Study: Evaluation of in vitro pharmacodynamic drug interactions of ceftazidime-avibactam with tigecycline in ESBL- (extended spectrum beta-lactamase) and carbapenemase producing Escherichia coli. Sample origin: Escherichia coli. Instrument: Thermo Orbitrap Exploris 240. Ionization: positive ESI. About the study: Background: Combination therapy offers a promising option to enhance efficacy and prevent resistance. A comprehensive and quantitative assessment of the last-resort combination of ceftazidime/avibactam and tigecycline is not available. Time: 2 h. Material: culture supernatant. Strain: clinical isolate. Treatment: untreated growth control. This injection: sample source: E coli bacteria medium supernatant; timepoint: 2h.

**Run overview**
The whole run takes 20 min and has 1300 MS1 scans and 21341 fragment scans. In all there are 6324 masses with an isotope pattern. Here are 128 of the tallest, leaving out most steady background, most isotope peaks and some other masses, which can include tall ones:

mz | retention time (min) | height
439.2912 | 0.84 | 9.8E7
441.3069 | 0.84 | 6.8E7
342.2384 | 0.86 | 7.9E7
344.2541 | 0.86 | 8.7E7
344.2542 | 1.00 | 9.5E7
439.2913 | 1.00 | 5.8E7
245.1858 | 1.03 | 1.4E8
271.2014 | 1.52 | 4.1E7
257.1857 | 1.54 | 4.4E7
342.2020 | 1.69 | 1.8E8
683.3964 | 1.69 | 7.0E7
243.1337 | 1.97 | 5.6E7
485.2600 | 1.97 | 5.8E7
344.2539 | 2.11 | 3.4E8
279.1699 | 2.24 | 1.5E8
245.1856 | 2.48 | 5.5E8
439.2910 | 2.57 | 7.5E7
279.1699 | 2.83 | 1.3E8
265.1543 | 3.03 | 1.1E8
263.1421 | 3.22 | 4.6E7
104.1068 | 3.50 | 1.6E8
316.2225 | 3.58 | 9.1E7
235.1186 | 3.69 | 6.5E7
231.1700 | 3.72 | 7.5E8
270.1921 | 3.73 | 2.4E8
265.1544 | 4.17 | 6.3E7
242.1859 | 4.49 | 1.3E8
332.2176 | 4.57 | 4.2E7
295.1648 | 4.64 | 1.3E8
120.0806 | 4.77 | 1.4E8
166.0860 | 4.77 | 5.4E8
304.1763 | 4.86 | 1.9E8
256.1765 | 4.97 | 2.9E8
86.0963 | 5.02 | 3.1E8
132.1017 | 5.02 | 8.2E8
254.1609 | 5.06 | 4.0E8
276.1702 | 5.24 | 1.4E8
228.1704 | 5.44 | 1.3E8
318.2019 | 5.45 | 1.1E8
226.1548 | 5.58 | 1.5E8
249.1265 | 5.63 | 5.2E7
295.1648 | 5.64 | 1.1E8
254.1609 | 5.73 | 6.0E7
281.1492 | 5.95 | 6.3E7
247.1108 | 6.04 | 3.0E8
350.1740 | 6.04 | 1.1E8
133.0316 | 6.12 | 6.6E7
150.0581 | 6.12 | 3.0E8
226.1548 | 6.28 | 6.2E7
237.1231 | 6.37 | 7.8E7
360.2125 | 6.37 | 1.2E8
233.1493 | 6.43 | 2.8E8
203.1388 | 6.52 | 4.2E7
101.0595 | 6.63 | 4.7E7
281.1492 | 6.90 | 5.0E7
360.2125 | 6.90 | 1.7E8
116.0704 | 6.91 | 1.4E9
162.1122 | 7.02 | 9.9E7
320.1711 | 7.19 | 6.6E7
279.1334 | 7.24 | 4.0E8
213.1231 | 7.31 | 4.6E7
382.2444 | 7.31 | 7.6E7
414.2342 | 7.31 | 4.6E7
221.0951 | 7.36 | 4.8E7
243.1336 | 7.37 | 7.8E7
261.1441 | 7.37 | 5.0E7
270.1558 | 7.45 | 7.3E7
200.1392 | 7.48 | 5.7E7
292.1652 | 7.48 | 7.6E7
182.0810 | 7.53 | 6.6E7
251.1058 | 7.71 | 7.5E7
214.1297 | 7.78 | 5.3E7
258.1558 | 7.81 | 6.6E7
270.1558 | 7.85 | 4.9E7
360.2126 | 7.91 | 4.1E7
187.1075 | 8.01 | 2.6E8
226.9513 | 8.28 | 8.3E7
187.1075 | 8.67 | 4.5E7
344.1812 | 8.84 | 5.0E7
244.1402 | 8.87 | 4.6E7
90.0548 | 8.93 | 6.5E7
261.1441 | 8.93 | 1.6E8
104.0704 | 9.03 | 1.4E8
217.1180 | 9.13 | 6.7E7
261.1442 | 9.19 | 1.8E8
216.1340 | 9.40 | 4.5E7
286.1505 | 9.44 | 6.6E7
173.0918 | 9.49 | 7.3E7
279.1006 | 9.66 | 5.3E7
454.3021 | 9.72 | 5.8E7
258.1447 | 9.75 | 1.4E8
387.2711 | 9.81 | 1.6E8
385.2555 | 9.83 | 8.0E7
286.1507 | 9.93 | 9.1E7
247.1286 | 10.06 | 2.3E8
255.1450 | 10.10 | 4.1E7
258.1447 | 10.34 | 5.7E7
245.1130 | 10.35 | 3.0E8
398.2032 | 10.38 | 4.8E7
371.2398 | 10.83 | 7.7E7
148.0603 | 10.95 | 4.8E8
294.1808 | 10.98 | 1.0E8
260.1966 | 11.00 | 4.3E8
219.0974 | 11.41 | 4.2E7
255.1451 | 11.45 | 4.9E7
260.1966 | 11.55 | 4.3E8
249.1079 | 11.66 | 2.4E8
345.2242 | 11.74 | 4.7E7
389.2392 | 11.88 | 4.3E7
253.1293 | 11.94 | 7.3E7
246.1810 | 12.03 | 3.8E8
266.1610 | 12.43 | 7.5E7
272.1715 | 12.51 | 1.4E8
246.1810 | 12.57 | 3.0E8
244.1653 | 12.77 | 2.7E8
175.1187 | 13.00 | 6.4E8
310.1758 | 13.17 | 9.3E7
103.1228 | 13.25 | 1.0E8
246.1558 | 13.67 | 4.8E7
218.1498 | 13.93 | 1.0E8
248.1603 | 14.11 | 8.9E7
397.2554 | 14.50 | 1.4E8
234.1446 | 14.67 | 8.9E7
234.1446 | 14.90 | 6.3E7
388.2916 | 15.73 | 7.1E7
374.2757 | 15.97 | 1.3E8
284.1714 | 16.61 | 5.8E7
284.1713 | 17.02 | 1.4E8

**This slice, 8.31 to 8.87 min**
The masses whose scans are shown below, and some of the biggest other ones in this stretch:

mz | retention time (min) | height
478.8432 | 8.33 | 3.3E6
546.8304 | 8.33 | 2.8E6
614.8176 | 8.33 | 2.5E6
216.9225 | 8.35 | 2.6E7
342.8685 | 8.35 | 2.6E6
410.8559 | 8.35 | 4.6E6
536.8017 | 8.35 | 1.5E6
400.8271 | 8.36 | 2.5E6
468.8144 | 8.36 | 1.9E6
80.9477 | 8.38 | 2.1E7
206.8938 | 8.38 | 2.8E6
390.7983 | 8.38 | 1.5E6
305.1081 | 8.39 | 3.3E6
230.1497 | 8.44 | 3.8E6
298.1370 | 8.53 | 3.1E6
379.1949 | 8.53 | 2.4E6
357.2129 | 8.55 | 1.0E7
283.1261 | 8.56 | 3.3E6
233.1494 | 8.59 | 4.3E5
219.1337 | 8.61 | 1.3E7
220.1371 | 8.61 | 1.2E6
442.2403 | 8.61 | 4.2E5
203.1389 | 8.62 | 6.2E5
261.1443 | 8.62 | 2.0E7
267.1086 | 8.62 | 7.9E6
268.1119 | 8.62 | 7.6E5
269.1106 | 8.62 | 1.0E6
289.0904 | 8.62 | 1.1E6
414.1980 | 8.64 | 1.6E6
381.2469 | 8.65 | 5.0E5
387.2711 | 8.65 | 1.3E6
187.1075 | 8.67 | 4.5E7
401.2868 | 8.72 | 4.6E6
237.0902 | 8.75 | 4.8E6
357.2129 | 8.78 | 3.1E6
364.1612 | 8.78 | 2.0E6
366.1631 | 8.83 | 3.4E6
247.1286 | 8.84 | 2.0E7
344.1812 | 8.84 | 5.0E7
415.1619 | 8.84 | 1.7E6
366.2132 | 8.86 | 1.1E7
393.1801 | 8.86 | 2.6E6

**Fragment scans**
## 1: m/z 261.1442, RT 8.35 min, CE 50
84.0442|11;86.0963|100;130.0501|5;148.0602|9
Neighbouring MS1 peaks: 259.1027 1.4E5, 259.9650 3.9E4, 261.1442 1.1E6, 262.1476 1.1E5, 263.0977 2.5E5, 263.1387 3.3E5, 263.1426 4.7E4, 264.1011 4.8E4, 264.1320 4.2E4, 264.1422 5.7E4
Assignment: [M+H]+ of C11H20N2O5; probably Leu-Glu, CC(C)CC(N)C(=O)NC(CCC(=O)O)C(=O)O or a near isomer. Likely class: Carboxylic acids and derivatives.
Peak assignments: m/z 84.0442 C4H6NO+ (loss of C7H15NO4) | m/z 86.0963 C5H12N+ (loss of C6H9NO5) | m/z 130.0501 C5H8NO3+ (loss of C6H13NO2) | m/z 148.0602 C5H10NO4+ (loss of C6H11NO)

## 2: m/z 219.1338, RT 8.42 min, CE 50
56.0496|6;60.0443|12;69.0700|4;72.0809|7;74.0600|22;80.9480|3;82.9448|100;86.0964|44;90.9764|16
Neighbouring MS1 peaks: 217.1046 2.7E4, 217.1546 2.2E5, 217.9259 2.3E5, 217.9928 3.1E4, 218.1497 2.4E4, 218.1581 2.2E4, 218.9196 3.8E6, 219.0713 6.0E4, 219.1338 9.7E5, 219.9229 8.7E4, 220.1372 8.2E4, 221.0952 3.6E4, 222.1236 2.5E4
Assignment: C9H19N2O4+; most likely C9H18N2O4 as [M+H]+. No structure assigned. Much of the strong signal is not assigned to this ion. The spectrum may be mixed.

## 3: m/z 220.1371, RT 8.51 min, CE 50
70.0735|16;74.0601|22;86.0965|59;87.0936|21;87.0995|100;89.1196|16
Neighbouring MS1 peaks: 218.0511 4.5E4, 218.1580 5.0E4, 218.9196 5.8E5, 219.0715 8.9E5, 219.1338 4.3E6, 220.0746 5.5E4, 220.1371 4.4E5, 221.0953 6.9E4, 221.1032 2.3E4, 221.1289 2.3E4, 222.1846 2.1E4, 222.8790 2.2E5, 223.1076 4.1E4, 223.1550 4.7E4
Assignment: Composition C9H19N2O4+; not identified further. The selected precursor is its M+1 isotope peak.

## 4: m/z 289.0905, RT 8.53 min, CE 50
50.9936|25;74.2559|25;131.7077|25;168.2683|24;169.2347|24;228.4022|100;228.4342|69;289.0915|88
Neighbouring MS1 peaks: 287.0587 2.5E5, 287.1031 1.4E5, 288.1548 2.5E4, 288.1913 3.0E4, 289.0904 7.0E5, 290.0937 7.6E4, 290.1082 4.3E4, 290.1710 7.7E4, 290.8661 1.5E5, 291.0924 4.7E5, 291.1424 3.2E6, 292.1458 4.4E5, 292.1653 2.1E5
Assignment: Composition C11H14N4NaO4+; not identified further. Another ion of the same compound would help confirm this. Much of the strong signal is not assigned to this ion.

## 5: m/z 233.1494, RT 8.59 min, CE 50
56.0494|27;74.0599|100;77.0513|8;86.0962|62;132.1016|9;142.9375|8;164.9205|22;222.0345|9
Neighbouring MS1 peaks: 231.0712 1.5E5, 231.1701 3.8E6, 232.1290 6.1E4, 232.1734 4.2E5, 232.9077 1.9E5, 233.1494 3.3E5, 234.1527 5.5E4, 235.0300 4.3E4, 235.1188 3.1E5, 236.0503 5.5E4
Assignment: C10H21N2O4+; most likely C10H20N2O4 as [M+H]+. No structure assigned.
Peak assignments: m/z 56.0494 C3H6N+ (loss of C7H15NO4) | m/z 74.0599 C3H8NO+ (loss of C7H13NO3) | m/z 86.0962 C5H12N+ (loss of C5H9NO4) | m/z 132.1016 C6H14NO2+ (loss of C4H7NO2)

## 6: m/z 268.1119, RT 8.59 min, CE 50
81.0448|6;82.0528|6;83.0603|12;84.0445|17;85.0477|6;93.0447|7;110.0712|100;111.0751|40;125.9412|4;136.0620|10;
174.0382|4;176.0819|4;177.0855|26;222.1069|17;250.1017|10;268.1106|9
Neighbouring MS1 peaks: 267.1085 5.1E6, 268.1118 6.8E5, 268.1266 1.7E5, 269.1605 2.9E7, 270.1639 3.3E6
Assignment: [M+H]+ of C11H14N4O4; a weak lead is O=C1CCC(C(=O)NC(Cc2cnc[nH]2)C(=O)O)N1 or something close to it. Likely class: Carboxylic acids and derivatives. The selected precursor is its M+1 isotope peak.

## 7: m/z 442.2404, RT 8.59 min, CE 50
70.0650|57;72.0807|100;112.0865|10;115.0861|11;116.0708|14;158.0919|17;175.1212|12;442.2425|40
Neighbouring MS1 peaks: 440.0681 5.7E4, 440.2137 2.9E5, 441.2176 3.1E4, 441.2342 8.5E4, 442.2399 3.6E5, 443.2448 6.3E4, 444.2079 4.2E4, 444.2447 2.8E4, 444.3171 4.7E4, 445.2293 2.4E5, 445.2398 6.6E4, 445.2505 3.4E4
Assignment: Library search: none. No formula scored well. Fragments with one fitting formula: 158.0919 C6H12N3O2+, 116.0708 C5H10NO2+, 115.0861 C5H11N2O+, 112.0865 C5H10N3+, 72.0807 C4H10N+, 70.0650 C4H8N+. Commonly read as 70.0650 (proline immonium), though other structures fit.

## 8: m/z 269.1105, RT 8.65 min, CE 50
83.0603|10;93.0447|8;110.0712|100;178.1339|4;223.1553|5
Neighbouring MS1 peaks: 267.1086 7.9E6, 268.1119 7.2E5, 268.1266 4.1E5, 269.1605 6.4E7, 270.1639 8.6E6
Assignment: Composition C10H18N2NaO5+; not identified further. Another ion of the same compound would help confirm this. The spectrum may be mixed.

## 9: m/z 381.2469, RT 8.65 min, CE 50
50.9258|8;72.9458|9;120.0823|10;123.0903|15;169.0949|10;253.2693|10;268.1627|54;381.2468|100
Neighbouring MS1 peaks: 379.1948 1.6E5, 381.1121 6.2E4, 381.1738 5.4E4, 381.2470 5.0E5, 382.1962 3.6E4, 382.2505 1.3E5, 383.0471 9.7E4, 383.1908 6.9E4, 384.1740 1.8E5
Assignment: C17H34N4NaO4+; most likely C17H34N4O4 as [M+Na]+. No structure assigned. A better scan would help confirm this.
Peak assignments: m/z 169.0949 C6H14N2NaO2+ | m/z 268.1627 C11H23N3NaO3+ (loss of C6H11NO) | m/z 381.2468 C17H34N4NaO4+ precursor
Possible structures for C17H34N4O4 [M+Na]+ (probability): Lys-Val-Leu, CC(C)CC(NC(=O)C(NC(=O)C(N)CCCCN)C(C)C)C(=O)O (0.11) | Lys-Val-Ile, CCC(C)C(NC(=O)C(NC(=O)C(N)CCCCN)C(C)C)C(=O)O (0.08) | something else (0.81)

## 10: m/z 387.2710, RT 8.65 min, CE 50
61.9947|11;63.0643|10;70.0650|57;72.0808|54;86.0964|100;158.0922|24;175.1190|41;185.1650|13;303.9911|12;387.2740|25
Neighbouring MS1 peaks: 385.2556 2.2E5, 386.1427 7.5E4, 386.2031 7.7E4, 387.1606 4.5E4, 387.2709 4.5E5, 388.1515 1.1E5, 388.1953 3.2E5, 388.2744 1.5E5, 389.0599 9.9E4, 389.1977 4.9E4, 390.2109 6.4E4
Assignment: [M+H]+ of C17H34N6O4; a weak lead is VIR, CCC(C)C(NC(=O)C(N)C(C)C)C(=O)NC(CCCN=C(N)N)C(=O)O or something close to it. Likely class: Polypeptides.
Peak assignments: m/z 70.0650 C4H8N+ | m/z 72.0808 C4H10N+ | m/z 86.0964 C5H12N+ | m/z 158.0922 C6H12N3O2+ | m/z 175.1190 C6H15N4O2+ | m/z 185.1650 C10H21N2O+ | m/z 387.2740 C17H35N6O4+ precursor
Possible structures for C17H34N6O4 [M+H]+ (probability): VIR, CCC(C)C(NC(=O)C(N)C(C)C)C(=O)NC(CCCN=C(N)N)C(=O)O (0.18) | valylleucylarginine, CC(C)CC(NC(=O)C(N)C(C)C)C(=O)NC(CCCN=C(N)N)C(=O)O (0.10) | something else (0.72)

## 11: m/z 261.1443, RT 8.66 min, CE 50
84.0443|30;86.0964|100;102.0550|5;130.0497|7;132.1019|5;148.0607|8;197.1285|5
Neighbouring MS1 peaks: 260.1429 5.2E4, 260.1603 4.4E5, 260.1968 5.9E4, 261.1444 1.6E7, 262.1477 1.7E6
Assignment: [M+H]+ of C11H20N2O5; probably Leu-Glu, CC(C)CC(N)C(=O)NC(CCC(=O)O)C(=O)O or a near isomer. Likely class: Carboxylic acids and derivatives.
Peak assignments: m/z 84.0443 C4H6NO+ (loss of C7H15NO4) | m/z 86.0964 C5H12N+ (loss of C6H9NO5) | m/z 102.0550 C4H8NO2+ (loss of C7H13NO3) | m/z 130.0497 C5H8NO3+ (loss of C6H13NO2) | m/z 132.1019 C6H14NO2+ (loss of C5H7NO3) | m/z 148.0607 C5H10NO4+ (loss of C6H11NO) | m/z 197.1285 C10H17N2O2+ (loss of CH2O2 + H2O)

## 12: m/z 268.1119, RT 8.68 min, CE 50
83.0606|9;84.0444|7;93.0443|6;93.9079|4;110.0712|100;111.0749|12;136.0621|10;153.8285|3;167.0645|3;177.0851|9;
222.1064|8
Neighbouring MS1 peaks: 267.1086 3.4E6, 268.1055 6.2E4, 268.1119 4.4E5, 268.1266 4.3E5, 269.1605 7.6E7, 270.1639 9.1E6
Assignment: [M+H]+ of C11H14N4O4; a weak lead is O=C1CCC(C(=O)NC(Cc2cnc[nH]2)C(=O)O)N1 or something close to it. Likely class: Carboxylic acids and derivatives. The selected precursor is its M+1 isotope peak. The spectrum may be mixed.

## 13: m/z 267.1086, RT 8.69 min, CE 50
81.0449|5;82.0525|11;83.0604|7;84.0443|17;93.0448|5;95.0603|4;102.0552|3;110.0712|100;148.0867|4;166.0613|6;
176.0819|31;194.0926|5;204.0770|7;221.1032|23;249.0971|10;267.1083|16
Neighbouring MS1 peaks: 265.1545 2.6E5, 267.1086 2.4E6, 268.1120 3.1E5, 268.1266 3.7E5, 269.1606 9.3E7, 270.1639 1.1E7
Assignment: [M+H]+ of C11H14N4O4; a weak lead is O=C1CCC(C(=O)NC(Cc2cnc[nH]2)C(=O)O)N1 or something close to it.
Peak assignments: m/z 81.0449 C4H5N2+ (loss of C7H10N2O4) | m/z 83.0604 C4H7N2+ (loss of C7H8N2O4) | m/z 84.0443 C4H6NO+ (loss of C7H9N3O3) | m/z 93.0448 C5H5N2+ (loss of C6H10N2O4) | m/z 110.0712 C5H8N3+ (loss of C6H7NO4) | m/z 148.0867 C8H10N3+ (loss of C3H5NO4) | m/z 166.0613 C7H8N3O2+ (loss of C4H7NO2) | m/z 176.0819 C9H10N3O+ (loss of C2H5NO3) | m/z 194.0926 C9H12N3O2+ (loss of C2H3NO2) | m/z 204.0770 C10H10N3O2+ (loss of CH5NO2) | m/z 221.1032 C10H13N4O2+ (loss of CH2O2) | m/z 249.0971 C11H13N4O3+ (loss of H2O) | m/z 267.1083 C11H15N4O4+ precursor
Possible structures for C11H14N4O4 [M+H]+ (probability): O=C1CCC(C(=O)NC(Cc2cnc[nH]2)C(=O)O)N1 (0.36) | something else (0.64)

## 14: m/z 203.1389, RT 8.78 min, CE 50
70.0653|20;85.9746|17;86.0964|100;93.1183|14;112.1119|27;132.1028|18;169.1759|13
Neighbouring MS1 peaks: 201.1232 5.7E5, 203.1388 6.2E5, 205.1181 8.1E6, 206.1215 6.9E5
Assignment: C9H19N2O3+; most likely C9H18N2O3 as [M+H]+. No structure assigned. Likely class: Carboxylic acids and derivatives.
Peak assignments: m/z 70.0653 C4H8N+ (loss of C5H11NO3) | m/z 86.0964 C5H12N+ (loss of C4H7NO3) | m/z 112.1119 C7H14N+ (loss of C2H5NO3) | m/z 132.1028 C6H14NO2+ (loss of C3H5NO)
Possible structures for C9H18N2O3 [M+H]+ (probability): Ala-Ile, CCC(C)C(NC(=O)C(C)N)C(=O)O (0.27) | Ala-Leu, CC(C)CC(NC(=O)C(C)N)C(=O)O (0.04) | H-ile-ala-oh, CCC(C)C(N)C(=O)NC(C)C(=O)O (0.04) | something else (0.65)

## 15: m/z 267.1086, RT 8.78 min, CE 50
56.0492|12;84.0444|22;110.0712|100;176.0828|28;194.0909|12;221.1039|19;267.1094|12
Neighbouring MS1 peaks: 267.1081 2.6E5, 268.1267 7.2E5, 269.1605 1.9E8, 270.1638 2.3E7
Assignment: [M+H]+ of C11H14N4O4; a weak lead is O=C1CCC(C(=O)NC(Cc2cnc[nH]2)C(=O)O)N1 or something close to it. Likely class: Carboxylic acids and derivatives.
Peak assignments: m/z 56.0492 C3H6N+ | m/z 84.0444 C4H6NO+ (loss of C7H9N3O3) | m/z 110.0712 C5H8N3+ (loss of C6H7NO4) | m/z 221.1039 C10H13N4O2+ (loss of CH2O2) | m/z 267.1094 C11H15N4O4+ precursor
Possible structures for C11H14N4O4 [M+H]+ (probability): O=C1CCC(C(=O)NC(Cc2cnc[nH]2)C(=O)O)N1 (0.36) | something else (0.64)

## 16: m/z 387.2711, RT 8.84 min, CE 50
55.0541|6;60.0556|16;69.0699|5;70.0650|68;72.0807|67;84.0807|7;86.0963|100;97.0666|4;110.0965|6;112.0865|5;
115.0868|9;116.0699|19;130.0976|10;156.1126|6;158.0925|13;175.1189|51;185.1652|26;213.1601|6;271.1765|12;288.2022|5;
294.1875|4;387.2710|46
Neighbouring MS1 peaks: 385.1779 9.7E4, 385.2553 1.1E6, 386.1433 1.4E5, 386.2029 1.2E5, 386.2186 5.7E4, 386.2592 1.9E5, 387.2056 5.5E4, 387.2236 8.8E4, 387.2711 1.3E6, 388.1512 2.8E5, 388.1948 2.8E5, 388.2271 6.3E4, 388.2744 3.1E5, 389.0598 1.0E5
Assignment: [M+H]+ of C17H34N6O4; a weak lead is VIR, CCC(C)C(NC(=O)C(N)C(C)C)C(=O)NC(CCCN=C(N)N)C(=O)O or something close to it. Likely class: Polypeptides.
Peak assignments: m/z 55.0541 C4H7+ | m/z 69.0699 C5H9+ | m/z 70.0650 C4H8N+ | m/z 72.0807 C4H10N+ | m/z 84.0807 C5H10N+ | m/z 86.0963 C5H12N+ | m/z 110.0965 C7H12N+ | m/z 112.0865 C5H10N3+ | m/z 115.0868 C5H11N2O+ | m/z 116.0699 C5H10NO2+ | m/z 130.0976 C5H12N3O+ | m/z 156.1126 C7H14N3O+ | m/z 158.0925 C6H12N3O2+ | m/z 175.1189 C6H15N4O2+ | m/z 185.1652 C10H21N2O+ | m/z 213.1601 C11H21N2O2+ (loss of C6H14N4O2) | m/z 271.1765 C12H23N4O3+ (loss of C5H12N2O) | m/z 288.2022 C12H26N5O3+ (loss of C5H9NO) | m/z 387.2710 C17H35N6O4+ precursor
Possible structures for C17H34N6O4 [M+H]+ (probability): VIR, CCC(C)C(NC(=O)C(N)C(C)C)C(=O)NC(CCCN=C(N)N)C(=O)O (0.18) | valylleucylarginine, CC(C)CC(NC(=O)C(N)C(C)C)C(=O)NC(CCCN=C(N)N)C(=O)O (0.10) | something else (0.72)

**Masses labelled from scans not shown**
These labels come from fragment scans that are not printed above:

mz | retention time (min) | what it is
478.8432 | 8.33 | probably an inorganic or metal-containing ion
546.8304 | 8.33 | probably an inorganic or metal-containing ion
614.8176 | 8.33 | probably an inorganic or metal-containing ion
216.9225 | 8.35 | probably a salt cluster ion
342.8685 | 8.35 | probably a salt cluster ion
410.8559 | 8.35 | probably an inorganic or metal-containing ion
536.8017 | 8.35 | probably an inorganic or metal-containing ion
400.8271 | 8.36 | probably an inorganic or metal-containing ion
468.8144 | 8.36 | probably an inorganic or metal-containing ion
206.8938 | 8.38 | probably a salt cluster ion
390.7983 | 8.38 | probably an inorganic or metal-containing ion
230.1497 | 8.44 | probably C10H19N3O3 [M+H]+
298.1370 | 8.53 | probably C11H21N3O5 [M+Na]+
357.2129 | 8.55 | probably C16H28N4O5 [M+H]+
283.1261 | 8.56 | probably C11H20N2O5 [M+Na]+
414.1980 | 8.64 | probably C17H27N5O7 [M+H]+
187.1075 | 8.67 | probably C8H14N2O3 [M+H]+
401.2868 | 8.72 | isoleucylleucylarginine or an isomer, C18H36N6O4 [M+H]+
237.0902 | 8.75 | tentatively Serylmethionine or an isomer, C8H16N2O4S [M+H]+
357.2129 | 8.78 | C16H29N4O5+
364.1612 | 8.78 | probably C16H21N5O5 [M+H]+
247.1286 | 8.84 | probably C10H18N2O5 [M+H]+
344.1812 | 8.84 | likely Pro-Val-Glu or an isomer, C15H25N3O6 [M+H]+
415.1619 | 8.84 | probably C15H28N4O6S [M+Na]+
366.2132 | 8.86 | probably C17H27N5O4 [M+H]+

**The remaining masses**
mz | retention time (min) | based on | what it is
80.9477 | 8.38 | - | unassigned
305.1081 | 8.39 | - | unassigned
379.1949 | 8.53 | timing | probably [M+Na]+ of the molecule that gives 357.2129 (C16H28N4O5)
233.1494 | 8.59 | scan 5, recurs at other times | probably C10H20N2O4 [M+H]+ (perhaps background, or a peak's tail)
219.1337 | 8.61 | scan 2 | probably C9H18N2O4 [M+H]+ (the spectrum may be mixed)
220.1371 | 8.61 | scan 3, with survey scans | probably an isotope peak of 219.1337
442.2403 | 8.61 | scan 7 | unassigned
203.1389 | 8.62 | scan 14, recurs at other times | probably C9H18N2O3 [M+H]+ (perhaps background, or a peak's tail)
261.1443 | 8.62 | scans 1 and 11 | likely Leu-Glu or an isomer, C11H20N2O5 [M+H]+
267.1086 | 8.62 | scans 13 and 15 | tentatively O=C1CCC(C(=O)NC(Cc2cnc[nH]2)C(=O)O)N1 or an isomer, C11H14N4O4 [M+H]+
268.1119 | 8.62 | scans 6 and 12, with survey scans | probably an isotope peak of 267.1086
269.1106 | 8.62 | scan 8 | probably C10H18N2NaO5+ (the spectrum may be mixed)
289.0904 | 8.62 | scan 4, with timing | probably [M+Na]+ of the molecule that gives 267.1086 (tentatively O=C1CCC(C(=O)NC(Cc2cnc[nH]2)C(=O)O)N1 or an isomer)
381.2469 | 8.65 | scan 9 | probably C17H34N4O4 [M+Na]+
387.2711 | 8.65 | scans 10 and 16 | tentatively VIR or an isomer, C17H34N6O4 [M+H]+
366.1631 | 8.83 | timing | probably [M+Na]+ of the molecule that gives 344.1812 (likely Pro-Val-Glu or an isomer)
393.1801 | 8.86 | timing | probably [M+H]+ of the molecule that gives 415.1619 (C15H28N4O6S)

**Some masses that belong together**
- At 8.55 min, 2 masses probably come from one molecule, C16H28N4O5: 357.2129 [M+H]+ and 379.1949 [M+Na]+.
- At 8.62 min, 2 masses probably come from one molecule, tentatively O=C1CCC(C(=O)NC(Cc2cnc[nH]2)C(=O)O)N1 or an isomer (C11H14N4O4): 267.1086 [M+H]+ and 289.0904 [M+Na]+.
- At 8.84 min, 2 masses probably come from one molecule, likely Pro-Val-Glu or an isomer (C15H25N3O6): 344.1812 [M+H]+ and 366.1631 [M+Na]+.
- At 8.84 min, 2 masses probably come from one molecule, C15H28N4O6S: 415.1619 [M+Na]+ and 393.1801 [M+H]+.